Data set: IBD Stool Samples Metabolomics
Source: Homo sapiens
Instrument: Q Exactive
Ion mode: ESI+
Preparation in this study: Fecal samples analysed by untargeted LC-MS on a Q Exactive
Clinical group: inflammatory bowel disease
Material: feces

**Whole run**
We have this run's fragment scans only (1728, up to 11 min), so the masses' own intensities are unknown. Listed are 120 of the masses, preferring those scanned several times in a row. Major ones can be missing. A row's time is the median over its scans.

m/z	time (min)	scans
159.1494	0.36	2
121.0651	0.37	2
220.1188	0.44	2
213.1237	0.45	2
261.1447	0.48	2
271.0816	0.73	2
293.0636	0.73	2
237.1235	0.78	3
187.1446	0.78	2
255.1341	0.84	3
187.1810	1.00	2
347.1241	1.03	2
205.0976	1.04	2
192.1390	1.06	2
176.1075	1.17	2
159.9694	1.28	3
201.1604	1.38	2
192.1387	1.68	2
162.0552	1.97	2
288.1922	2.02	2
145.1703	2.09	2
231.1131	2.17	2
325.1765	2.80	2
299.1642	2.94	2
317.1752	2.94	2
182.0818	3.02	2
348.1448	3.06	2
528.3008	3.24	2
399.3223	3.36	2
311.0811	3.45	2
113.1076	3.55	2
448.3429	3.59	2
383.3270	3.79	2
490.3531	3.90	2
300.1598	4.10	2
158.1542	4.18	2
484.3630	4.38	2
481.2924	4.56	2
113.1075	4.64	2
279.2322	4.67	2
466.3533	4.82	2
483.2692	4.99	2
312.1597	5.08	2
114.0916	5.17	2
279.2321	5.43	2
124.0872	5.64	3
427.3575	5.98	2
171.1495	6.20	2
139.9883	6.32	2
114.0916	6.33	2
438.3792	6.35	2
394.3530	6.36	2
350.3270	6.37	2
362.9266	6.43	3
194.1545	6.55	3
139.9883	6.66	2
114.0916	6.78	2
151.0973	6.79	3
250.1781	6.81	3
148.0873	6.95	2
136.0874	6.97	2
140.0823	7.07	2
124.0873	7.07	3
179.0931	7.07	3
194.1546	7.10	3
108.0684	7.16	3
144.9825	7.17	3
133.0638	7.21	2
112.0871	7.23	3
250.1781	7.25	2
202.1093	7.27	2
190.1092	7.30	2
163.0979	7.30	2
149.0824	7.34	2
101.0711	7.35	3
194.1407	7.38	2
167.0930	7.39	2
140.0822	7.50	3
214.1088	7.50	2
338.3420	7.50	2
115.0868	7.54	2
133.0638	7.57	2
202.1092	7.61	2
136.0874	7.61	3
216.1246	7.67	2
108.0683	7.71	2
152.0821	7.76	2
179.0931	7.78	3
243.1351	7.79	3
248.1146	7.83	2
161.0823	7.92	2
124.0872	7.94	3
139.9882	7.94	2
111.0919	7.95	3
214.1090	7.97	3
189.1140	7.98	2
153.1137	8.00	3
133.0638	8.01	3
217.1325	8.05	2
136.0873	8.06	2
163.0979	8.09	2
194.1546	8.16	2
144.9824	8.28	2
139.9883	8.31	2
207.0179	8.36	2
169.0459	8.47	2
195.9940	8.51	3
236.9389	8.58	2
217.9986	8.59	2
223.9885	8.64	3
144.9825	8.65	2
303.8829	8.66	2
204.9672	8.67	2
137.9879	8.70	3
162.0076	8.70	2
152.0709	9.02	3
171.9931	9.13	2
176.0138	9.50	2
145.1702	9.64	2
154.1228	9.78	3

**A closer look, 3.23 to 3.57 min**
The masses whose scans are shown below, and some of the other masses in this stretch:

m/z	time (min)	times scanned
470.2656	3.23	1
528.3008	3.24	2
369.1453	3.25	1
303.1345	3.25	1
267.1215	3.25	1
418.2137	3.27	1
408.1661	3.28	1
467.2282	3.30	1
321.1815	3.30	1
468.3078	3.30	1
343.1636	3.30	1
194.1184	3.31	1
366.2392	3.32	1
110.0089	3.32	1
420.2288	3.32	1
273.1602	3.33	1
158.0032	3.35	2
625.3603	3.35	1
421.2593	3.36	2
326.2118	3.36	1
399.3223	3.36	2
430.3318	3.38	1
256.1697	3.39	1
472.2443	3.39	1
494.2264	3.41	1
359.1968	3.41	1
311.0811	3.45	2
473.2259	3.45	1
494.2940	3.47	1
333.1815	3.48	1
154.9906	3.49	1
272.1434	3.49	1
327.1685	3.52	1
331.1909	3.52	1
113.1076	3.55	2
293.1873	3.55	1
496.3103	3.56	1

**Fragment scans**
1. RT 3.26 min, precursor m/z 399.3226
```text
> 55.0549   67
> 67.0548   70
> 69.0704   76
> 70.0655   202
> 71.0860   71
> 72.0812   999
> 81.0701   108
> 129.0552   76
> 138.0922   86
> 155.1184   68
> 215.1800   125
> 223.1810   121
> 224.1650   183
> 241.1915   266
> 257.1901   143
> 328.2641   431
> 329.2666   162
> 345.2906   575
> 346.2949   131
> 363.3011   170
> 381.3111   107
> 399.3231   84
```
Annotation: Ion C22H43N2O4+, likely [M+H]+ of C22H42N2O4; structure open.
Peak formulas, by exact mass:
- 55.0549 = C4H7+
- 67.0548 = C5H7+
- 69.0704 = C5H9+
- 70.0655 = C4H8N+
- 71.0860 = C5H11+
- 72.0812 = C4H10N+
- 81.0701 = C6H9+
- 129.0552 = C6H9O3+
- 138.0922 = C8H12NO+
- 155.1184 = C8H15N2O+
- 215.1800 = C16H23+
- 223.1810 = C13H23N2O+
- 224.1650 = C13H22NO2+
- 241.1915 = C13H25N2O2+
- 328.2641 = C22H34NO+
- 345.2906 = C22H37N2O+ (3 H2O lost)
- 363.3011 = C22H39N2O2+ (2 H2O lost)
- 381.3111 = C22H41N2O3+ (H2O lost)
- 399.3231 = precursor

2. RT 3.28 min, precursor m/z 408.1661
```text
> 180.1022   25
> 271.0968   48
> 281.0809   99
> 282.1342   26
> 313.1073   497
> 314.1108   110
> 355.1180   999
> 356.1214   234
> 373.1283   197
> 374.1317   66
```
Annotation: Tentatively COc1cc(CCC(=O)O)cc(-c2cc(CCC(=O)O)cc(OC)c2O)c1O (C20H22O8, [M+NH4]+). Likely class: Phenylpropanoic acids.
Peak formulas, by exact mass:
- 271.0968 = C16H15O4+
- 281.0809 = C17H13O4+
- 313.1073 = C18H17O5+
- 355.1180 = C20H19O6+ (2 H2O + NH3 lost)
- 373.1283 = C20H21O7+ (H2O + NH3 lost)
Ranked candidates for C20H22O8 [M+NH4]+:
- COc1cc(CCC(=O)O)cc(-c2cc(CCC(=O)O)cc(OC)c2O)c1O 0.64
- other 0.36

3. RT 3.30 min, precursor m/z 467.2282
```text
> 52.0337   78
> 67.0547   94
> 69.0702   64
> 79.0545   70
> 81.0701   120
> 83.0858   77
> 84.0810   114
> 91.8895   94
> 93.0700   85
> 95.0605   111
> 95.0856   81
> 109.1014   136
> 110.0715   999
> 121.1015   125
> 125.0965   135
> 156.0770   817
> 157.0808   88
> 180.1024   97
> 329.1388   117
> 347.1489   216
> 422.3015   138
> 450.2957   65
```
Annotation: Fragments with one fitting formula: 156.0770 C6H10N3O2+, 125.0965 C8H13O+, 121.1015 C9H13+, 110.0715 C5H8N3+, 109.1014 C8H13+, 95.0856 C7H11+, 95.0605 C5H7N2+, 93.0700 C7H9+, 84.0810 C5H10N+, 83.0858 C6H11+, 81.0701 C6H9+, 79.0545 C6H7+, 69.0702 C5H9+, 67.0547 C5H7+.

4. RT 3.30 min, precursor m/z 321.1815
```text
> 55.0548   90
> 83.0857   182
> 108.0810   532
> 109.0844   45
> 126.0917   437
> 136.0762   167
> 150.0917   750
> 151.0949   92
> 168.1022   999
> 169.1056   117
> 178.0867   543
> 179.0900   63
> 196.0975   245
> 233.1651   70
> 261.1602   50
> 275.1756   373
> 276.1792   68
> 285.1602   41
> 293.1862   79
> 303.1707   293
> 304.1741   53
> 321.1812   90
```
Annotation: The ion is C17H25N2O4+.
Peak formulas, by exact mass:
- 55.0548 = C4H7+
- 83.0857 = C6H11+
- 108.0810 = C7H10N+
- 126.0917 = C7H12NO+
- 136.0762 = C8H10NO+
- 150.0917 = C9H12NO+
- 168.1022 = C9H14NO2+
- 178.0867 = C10H12NO2+
- 196.0975 = C10H14NO3+
- 233.1651 = C14H21N2O+ (C3H4O3 lost)
- 261.1602 = C15H21N2O2+ (C2H4O2 lost)
- 275.1756 = C16H23N2O2+ (CH2O2 lost)
- 285.1602 = C17H21N2O2+ (2 H2O lost)
- 293.1862 = C16H25N2O3+ (CO lost)
- 303.1707 = C17H23N2O3+ (H2O lost)
- 321.1812 = precursor

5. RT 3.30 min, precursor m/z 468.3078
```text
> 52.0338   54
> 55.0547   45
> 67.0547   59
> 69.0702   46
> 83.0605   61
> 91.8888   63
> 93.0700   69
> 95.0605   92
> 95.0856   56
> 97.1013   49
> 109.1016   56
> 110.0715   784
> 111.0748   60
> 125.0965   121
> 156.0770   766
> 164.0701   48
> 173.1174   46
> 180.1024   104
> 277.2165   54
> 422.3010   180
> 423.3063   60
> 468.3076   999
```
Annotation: Ion C24H42N3O6+, likely [M+H]+ of C24H41N3O6; structure open.
Peak formulas, by exact mass:
- 55.0547 = C4H7+
- 67.0547 = C5H7+
- 69.0702 = C5H9+
- 83.0605 = C4H7N2+
- 93.0700 = C7H9+
- 95.0605 = C5H7N2+
- 95.0856 = C7H11+
- 97.1013 = C7H13+
- 109.1016 = C8H13+
- 110.0715 = C5H8N3+
- 125.0965 = C8H13O+
- 156.0770 = C6H10N3O2+
- 164.0701 = C9H10NO2+
- 173.1174 = C9H17O3+
- 180.1024 = C10H14NO2+
- 277.2165 = C18H29O2+
- 422.3010 = C23H40N3O4+ (CH2O2 lost)
- 468.3076 = precursor

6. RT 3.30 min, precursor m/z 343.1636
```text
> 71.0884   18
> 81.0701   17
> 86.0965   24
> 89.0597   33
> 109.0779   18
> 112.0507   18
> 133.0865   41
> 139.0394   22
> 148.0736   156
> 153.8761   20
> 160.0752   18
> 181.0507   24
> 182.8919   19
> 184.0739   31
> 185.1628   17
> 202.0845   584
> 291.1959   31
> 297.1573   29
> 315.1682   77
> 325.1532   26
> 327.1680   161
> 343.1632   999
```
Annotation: Ion C17H24N2NaO4+, likely [M+Na]+ of C17H24N2O4; structure open.
Peak formulas, by exact mass:
- 86.0965 = C5H12N+
- 148.0736 = C7H11NNaO+
- 181.0507 = C9H9O4+
- 202.0845 = C10H13NNaO2+
- 297.1573 = C16H22N2NaO2+ (CH2O2 lost)
- 315.1682 = C16H24N2NaO3+ (CO lost)
- 325.1532 = C17H22N2NaO3+ (H2O lost)
- 343.1632 = precursor

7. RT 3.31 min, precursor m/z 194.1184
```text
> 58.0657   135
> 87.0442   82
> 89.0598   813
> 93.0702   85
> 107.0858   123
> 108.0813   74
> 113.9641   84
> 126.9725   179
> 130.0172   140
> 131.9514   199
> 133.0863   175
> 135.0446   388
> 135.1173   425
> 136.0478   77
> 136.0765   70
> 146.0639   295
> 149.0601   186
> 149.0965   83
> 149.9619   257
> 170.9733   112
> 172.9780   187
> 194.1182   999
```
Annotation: Tentative composition C11H16NO2+. A better scan would help confirm this.
Peak formulas, by exact mass:
- 58.0657 = C3H8N+
- 87.0442 = C4H7O2+
- 93.0702 = C7H9+
- 107.0858 = C8H11+ (C3H5NO2 lost)
- 108.0813 = C7H10N+ (C4H6O2 lost)
- 135.0446 = C8H7O2+ (C3H9N lost)
- 135.1173 = C10H15+ (CHNO2 lost)
- 136.0765 = C8H10NO+ (C3H6O lost)
- 149.0601 = C9H9O2+ (C2H7N lost)
- 149.0965 = C10H13O+ (CH3NO lost)
- 194.1182 = precursor

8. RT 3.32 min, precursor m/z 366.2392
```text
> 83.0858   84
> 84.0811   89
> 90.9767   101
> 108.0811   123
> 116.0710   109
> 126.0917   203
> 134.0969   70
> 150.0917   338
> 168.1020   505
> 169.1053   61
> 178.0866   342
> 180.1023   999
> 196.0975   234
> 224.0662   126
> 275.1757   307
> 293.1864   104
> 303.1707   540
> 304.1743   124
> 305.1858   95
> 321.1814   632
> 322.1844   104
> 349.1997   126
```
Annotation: Formula candidates: C19H32N3O4+, score 0.70. Top candidate: [M+H]+ of C19H31N3O4. Under C19H32N3O4+: fragment formulas: 321.1814 C17H25N2O4+, 305.1858 C17H25N2O3+, 303.1707 C17H23N2O3+, 293.1864 C16H25N2O3+, 275.1757 C16H23N2O2+, 224.0662 C9H10N3O4+, 196.0975 C10H14NO3+, 180.1023 C10H14NO2+, 178.0866 C10H12NO2+, 168.1020 C9H14NO2+, 150.0917 C9H12NO+, 134.0969 C9H12N+, 126.0917 C7H12NO+, 116.0710 C5H10NO2+, 108.0811 C7H10N+, 84.0811 C5H10N+, 83.0858 C6H11+. Precursor loses C2H7N to 321.1814, C3H9NO2 to 275.1757.

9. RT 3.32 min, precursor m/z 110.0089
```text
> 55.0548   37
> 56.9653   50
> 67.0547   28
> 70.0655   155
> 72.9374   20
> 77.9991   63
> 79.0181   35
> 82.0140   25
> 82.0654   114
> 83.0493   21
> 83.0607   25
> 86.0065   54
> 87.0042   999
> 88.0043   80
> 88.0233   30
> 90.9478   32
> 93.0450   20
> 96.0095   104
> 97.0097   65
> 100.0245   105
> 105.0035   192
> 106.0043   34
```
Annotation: Likely magnesium adduct ion: MgC3H4NO2+.

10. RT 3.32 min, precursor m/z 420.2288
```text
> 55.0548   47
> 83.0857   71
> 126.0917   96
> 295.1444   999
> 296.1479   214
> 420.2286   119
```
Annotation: Ion C25H30N3O3+, likely [M+H]+ of C25H29N3O3; structure open.
Peak formulas, by exact mass:
- 55.0548 = C4H7+
- 83.0857 = C6H11+
- 126.0917 = C7H12NO+
- 295.1444 = C18H19N2O2+
- 420.2286 = precursor

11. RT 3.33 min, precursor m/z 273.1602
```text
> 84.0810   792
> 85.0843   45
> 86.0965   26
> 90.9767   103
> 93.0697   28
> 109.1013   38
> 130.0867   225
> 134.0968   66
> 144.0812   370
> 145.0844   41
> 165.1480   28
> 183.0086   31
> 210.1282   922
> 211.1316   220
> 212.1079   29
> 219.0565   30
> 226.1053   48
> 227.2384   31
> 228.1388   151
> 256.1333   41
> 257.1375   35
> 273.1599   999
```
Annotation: Ion C16H21N2O2+, likely [M+H]+ of C16H20N2O2; structure open. Likely class: Carboxylic acids and derivatives.
Peak formulas, by exact mass:
- 84.0810 = C5H10N+
- 109.1013 = C8H13+
- 130.0867 = C6H12NO2+
- 134.0968 = C9H12N+
- 144.0812 = C10H10N+
- 210.1282 = C15H16N+ (CH5NO2 lost)
- 228.1388 = C15H18NO+ (CH3NO lost)
- 256.1333 = C16H18NO2+ (NH3 lost)
- 273.1599 = precursor

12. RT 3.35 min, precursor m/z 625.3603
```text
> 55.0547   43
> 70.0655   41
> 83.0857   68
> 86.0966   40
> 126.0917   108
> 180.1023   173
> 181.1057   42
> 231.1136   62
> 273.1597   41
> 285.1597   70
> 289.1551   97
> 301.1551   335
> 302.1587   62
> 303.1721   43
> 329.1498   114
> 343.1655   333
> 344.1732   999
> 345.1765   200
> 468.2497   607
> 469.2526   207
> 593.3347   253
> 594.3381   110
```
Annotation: Ion C34H49N4O7+, likely [M+H]+ of C34H48N4O7; structure open. Likely class: Tetrapyrroles and derivatives.
Peak formulas, by exact mass:
- 55.0547 = C4H7+
- 70.0655 = C4H8N+
- 83.0857 = C6H11+
- 126.0917 = C7H12NO+
- 180.1023 = C10H14NO2+
- 231.1136 = C13H15N2O2+
- 273.1597 = C16H21N2O2+
- 285.1597 = C17H21N2O2+
- 289.1551 = C16H21N2O3+
- 301.1551 = C17H21N2O3+
- 329.1498 = C18H21N2O4+
- 343.1655 = C19H23N2O4+
- 344.1732 = C19H24N2O4+•
- 468.2497 = C26H34N3O5+
- 593.3347 = C33H45N4O6+ (CH4O lost)

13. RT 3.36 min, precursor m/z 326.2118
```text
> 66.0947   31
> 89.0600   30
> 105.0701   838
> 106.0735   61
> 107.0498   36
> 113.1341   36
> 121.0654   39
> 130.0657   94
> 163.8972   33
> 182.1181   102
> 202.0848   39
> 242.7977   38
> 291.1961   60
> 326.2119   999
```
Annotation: Tentative composition C21H28NO2+.
Peak formulas, by exact mass:
- 105.0701 = C8H9+
- 107.0498 = C7H7O+
- 121.0654 = C8H9O+
- 130.0657 = C9H8N+
- 182.1181 = C10H16NO2+
- 326.2119 = precursor

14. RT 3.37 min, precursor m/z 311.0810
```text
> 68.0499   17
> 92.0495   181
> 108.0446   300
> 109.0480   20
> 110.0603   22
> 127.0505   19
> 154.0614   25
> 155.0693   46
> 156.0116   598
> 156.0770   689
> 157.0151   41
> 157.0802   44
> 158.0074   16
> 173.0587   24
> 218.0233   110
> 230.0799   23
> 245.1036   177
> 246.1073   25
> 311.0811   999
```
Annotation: [M+H]+, C12H14N4O4S, COc1cc(NS(=O)(=O)c2ccc(N)cc2)nc(OC)n1, Sulfadimethoxine [level 2] Could also be Sulfadoxine (COc1ncnc(NS(=O)(=O)c2ccc(N)cc2)c1OC). Compound class: Benzenoids > Benzene and substituted derivatives.
Peak formulas, by exact mass:
- 92.0495 = C6H6N+
- 108.0446 = C6H6NO+
- 110.0603 = C6H8NO+
- 127.0505 = C5H7N2O2+
- 154.0614 = C6H8N3O2+
- 156.0116 = C6H6NO2S+
- 156.0770 = C6H10N3O2+
- 218.0233 = C6H8N3O4S+ (C6H7N lost)
- 245.1036 = C12H13N4O2+ (H2O2S lost)
- 311.0811 = precursor

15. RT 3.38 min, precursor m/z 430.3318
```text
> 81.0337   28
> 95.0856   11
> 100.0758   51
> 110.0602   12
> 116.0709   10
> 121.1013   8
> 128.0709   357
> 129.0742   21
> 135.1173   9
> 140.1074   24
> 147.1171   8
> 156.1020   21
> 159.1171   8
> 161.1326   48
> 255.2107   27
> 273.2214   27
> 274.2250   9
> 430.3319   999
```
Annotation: The ion is C27H44NO3+.
Peak formulas, by exact mass:
- 81.0337 = C5H5O+
- 100.0758 = C5H10NO+
- 128.0709 = C6H10NO2+
- 140.1074 = C8H14NO+
- 156.1020 = C8H14NO2+
- 161.1326 = C12H17+
- 255.2107 = C19H27+
- 273.2214 = C19H29O+
- 430.3319 = precursor

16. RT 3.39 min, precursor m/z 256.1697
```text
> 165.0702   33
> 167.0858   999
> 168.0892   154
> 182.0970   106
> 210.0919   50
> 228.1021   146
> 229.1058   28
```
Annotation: The ion is C17H22NO+. Likely class: Benzene and substituted derivatives.
Peak formulas, by exact mass:
- 167.0858 = C13H11+ (C4H11NO lost)
- 182.0970 = C13H12N+ (C4H10O lost)

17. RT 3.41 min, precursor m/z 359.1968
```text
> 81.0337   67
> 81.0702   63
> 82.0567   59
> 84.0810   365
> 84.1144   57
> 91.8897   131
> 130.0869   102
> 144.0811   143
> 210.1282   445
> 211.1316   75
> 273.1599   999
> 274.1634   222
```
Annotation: The ion is C20H27N2O4+.
Peak formulas, by exact mass:
- 81.0337 = C5H5O+
- 81.0702 = C6H9+
- 84.0810 = C5H10N+
- 130.0869 = C6H12NO2+
- 144.0811 = C10H10N+
- 210.1282 = C15H16N+
- 273.1599 = C16H21N2O2+ (C4H6O2 lost)

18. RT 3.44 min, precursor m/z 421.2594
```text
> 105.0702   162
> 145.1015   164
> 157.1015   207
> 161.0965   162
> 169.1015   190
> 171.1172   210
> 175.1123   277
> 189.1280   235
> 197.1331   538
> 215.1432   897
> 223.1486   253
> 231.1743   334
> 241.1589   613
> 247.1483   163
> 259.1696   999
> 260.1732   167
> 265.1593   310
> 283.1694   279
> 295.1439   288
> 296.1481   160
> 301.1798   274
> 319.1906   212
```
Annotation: Ion C24H37O6+, likely [M+H]+ of C24H36O6; structure open.
Peak formulas, by exact mass:
- 105.0702 = C8H9+
- 145.1015 = C11H13+
- 157.1015 = C12H13+
- 161.0965 = C11H13O+
- 169.1015 = C13H13+
- 171.1172 = C13H15+
- 175.1123 = C12H15O+
- 189.1280 = C13H17O+
- 197.1331 = C15H17+
- 215.1432 = C15H19O+
- 223.1486 = C17H19+
- 231.1743 = C16H23O+
- 241.1589 = C17H21O+
- 259.1696 = C17H23O2+
- 301.1798 = C19H25O3+
- 319.1906 = C19H27O4+
Ranked candidates for C24H36O6 [M+H]+:
- CCC(C)C(=O)OC1CC(C)CC2=CC(=O)C(C)C(CCC3CC(O)CC(=O)O3)C21 0.19
- other 0.81

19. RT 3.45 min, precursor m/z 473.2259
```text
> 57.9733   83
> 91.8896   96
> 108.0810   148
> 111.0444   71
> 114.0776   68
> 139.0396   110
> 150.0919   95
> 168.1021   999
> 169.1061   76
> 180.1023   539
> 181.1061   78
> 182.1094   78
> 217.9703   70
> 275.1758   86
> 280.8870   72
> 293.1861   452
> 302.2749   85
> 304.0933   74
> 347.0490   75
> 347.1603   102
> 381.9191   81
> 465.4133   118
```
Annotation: Formula candidates: C23H34N2NaO7+, score 0.10. Fragments with one fitting formula: 150.0919 C9H12NO+, 139.0396 C7H7O3+, 111.0444 C6H7O2+, 108.0810 C7H10N+.

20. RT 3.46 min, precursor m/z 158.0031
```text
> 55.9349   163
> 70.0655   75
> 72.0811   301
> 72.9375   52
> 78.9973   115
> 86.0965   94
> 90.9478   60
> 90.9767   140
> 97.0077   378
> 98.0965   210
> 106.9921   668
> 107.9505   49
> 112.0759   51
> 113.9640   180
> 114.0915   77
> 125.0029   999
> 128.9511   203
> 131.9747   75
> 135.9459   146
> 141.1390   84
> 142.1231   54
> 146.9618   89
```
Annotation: No annotation.

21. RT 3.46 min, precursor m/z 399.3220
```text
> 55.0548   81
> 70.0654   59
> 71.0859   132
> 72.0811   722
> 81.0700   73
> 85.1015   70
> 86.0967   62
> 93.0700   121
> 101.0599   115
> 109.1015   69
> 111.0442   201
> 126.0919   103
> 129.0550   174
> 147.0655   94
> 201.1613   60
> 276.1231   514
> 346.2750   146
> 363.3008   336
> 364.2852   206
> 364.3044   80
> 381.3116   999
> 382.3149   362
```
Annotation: Ion C22H43N2O4+, likely [M+H]+ of C22H42N2O4; structure open.
Peak formulas, by exact mass:
- 55.0548 = C4H7+
- 70.0654 = C4H8N+
- 71.0859 = C5H11+
- 72.0811 = C4H10N+
- 81.0700 = C6H9+
- 85.1015 = C6H13+
- 86.0967 = C5H12N+
- 93.0700 = C7H9+
- 101.0599 = C5H9O2+
- 109.1015 = C8H13+
- 111.0442 = C6H7O2+
- 126.0919 = C7H12NO+
- 129.0550 = C6H9O3+
- 147.0655 = C6H11O4+
- 346.2750 = C22H36NO2+ (2 H2O + NH3 lost)
- 363.3008 = C22H39N2O2+ (2 H2O lost)
- 364.2852 = C22H38NO3+ (H2O + NH3 lost)
- 381.3116 = C22H41N2O3+ (H2O lost)

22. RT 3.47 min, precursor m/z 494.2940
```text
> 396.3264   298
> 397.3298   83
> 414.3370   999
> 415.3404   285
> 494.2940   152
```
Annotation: Ion C27H44NO5S+, likely [M+H]+ of C27H43NO5S; structure open.
Peak formulas, by exact mass:
- 396.3264 = C27H42NO+ (H2O4S lost)
- 414.3370 = C27H44NO2+ (SO3 lost)
- 494.2940 = precursor

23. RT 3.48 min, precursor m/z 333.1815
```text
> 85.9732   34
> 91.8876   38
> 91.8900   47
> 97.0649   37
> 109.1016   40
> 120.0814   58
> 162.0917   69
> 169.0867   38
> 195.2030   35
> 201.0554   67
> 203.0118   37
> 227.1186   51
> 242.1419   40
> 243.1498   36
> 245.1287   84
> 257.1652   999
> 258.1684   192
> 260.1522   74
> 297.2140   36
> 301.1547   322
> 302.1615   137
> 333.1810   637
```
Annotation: Ion C18H25N2O4+, likely [M+H]+ of C18H24N2O4; structure open.
Peak formulas, by exact mass:
- 120.0814 = C8H10N+
- 162.0917 = C10H12NO+
- 201.0554 = C12H9O3+
- 227.1186 = C14H15N2O+
- 245.1287 = C14H17N2O2+ (C4H8O2 lost)
- 257.1652 = C16H21N2O+ (C2H4O3 lost)
- 301.1547 = C17H21N2O3+ (CH4O lost)
- 333.1810 = precursor

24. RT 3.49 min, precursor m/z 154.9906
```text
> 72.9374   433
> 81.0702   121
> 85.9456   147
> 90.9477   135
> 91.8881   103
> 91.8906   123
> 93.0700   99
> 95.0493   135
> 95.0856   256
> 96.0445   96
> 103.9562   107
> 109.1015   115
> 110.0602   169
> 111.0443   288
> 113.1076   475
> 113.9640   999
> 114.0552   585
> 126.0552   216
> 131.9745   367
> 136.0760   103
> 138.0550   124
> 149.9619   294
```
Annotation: Likely iron adduct ion: FeC4H7N2O+. A better scan would help confirm this.

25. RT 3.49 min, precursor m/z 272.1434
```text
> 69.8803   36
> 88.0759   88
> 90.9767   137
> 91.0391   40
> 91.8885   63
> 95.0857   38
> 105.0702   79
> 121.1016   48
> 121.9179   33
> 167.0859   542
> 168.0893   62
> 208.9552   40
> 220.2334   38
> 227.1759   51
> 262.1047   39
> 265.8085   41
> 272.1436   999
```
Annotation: Formula candidates: C20H18N+, score 0.35. Fragments with one fitting formula: 121.1016 C9H13+, 105.0702 C8H9+, 95.0857 C7H11+, 91.0391 C3H7O3+, 88.0759 C4H10NO+.

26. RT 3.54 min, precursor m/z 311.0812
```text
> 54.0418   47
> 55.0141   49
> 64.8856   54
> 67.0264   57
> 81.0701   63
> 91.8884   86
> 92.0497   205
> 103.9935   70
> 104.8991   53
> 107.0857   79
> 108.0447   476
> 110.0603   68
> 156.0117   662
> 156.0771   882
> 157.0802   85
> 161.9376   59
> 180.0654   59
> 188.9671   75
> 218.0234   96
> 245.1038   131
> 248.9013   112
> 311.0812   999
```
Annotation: Tentative: Sulfadimethoxine (C12H14N4O4S, [M+H]+), COc1cc(NS(=O)(=O)c2ccc(N)cc2)nc(OC)n1, or a close isomer. Ambiguous: Sulfadoxine (COc1ncnc(NS(=O)(=O)c2ccc(N)cc2)c1OC) fits too. Compound class: Benzenoids > Benzene and substituted derivatives.
Peak formulas, by exact mass:
- 92.0497 = C6H6N+
- 108.0447 = C6H6NO+
- 110.0603 = C6H8NO+
- 156.0117 = C6H6NO2S+
- 156.0771 = C6H10N3O2+
- 218.0234 = C6H8N3O4S+ (C6H7N lost)
- 245.1038 = C12H13N4O2+ (H2O2S lost)
- 311.0812 = precursor

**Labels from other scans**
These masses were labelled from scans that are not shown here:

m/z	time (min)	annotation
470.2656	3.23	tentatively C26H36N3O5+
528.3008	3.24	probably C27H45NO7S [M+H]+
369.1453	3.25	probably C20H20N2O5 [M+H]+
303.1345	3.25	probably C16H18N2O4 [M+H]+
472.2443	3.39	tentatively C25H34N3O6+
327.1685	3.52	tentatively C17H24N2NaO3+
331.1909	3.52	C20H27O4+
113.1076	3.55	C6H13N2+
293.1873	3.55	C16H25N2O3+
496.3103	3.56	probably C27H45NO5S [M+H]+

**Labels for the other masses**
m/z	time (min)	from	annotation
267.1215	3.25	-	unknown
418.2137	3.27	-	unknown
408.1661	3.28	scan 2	tentatively COc1cc(CCC(=O)O)cc(-c2cc(CCC(=O)O)cc(OC)c2O)c1O, C20H22O8 [M+NH4]+
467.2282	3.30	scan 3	unknown
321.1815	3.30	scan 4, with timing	probably [M+H]+ of the molecule that gives 343.1636 (C17H24N2O4)
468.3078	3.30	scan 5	probably C24H41N3O6 [M+H]+
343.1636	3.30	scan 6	probably C17H24N2O4 [M+Na]+
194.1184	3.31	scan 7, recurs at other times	tentatively C11H16NO2+ (perhaps background, or a peak's tail)
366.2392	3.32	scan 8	unknown
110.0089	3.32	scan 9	probably a magnesium adduct ion
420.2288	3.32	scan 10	probably C25H29N3O3 [M+H]+
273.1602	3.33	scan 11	probably C16H20N2O2 [M+H]+
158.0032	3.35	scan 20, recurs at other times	unknown (perhaps background, or a peak's tail)
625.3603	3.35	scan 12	probably C34H48N4O7 [M+H]+
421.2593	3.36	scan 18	probably C24H36O6 [M+H]+
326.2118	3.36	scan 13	tentatively C21H28NO2+
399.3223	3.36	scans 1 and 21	probably C22H42N2O4 [M+H]+
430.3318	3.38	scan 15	C27H44NO3+
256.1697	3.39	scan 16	C17H22NO+
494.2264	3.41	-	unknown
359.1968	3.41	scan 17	C20H27N2O4+
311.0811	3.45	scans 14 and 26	putatively Sulfadimethoxine or an isomer, C12H14N4O4S [M+H]+, often an added standard
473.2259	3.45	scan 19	unknown
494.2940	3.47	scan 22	probably C27H43NO5S [M+H]+
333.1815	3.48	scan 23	probably C18H24N2O4 [M+H]+
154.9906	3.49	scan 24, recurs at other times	probably an iron adduct ion (perhaps background, or a peak's tail)
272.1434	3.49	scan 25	unknown

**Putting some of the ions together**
- At 3.30 min, 2 masses probably come from one molecule, C17H24N2O4: 343.1636 [M+Na]+ and 321.1815 [M+H]+.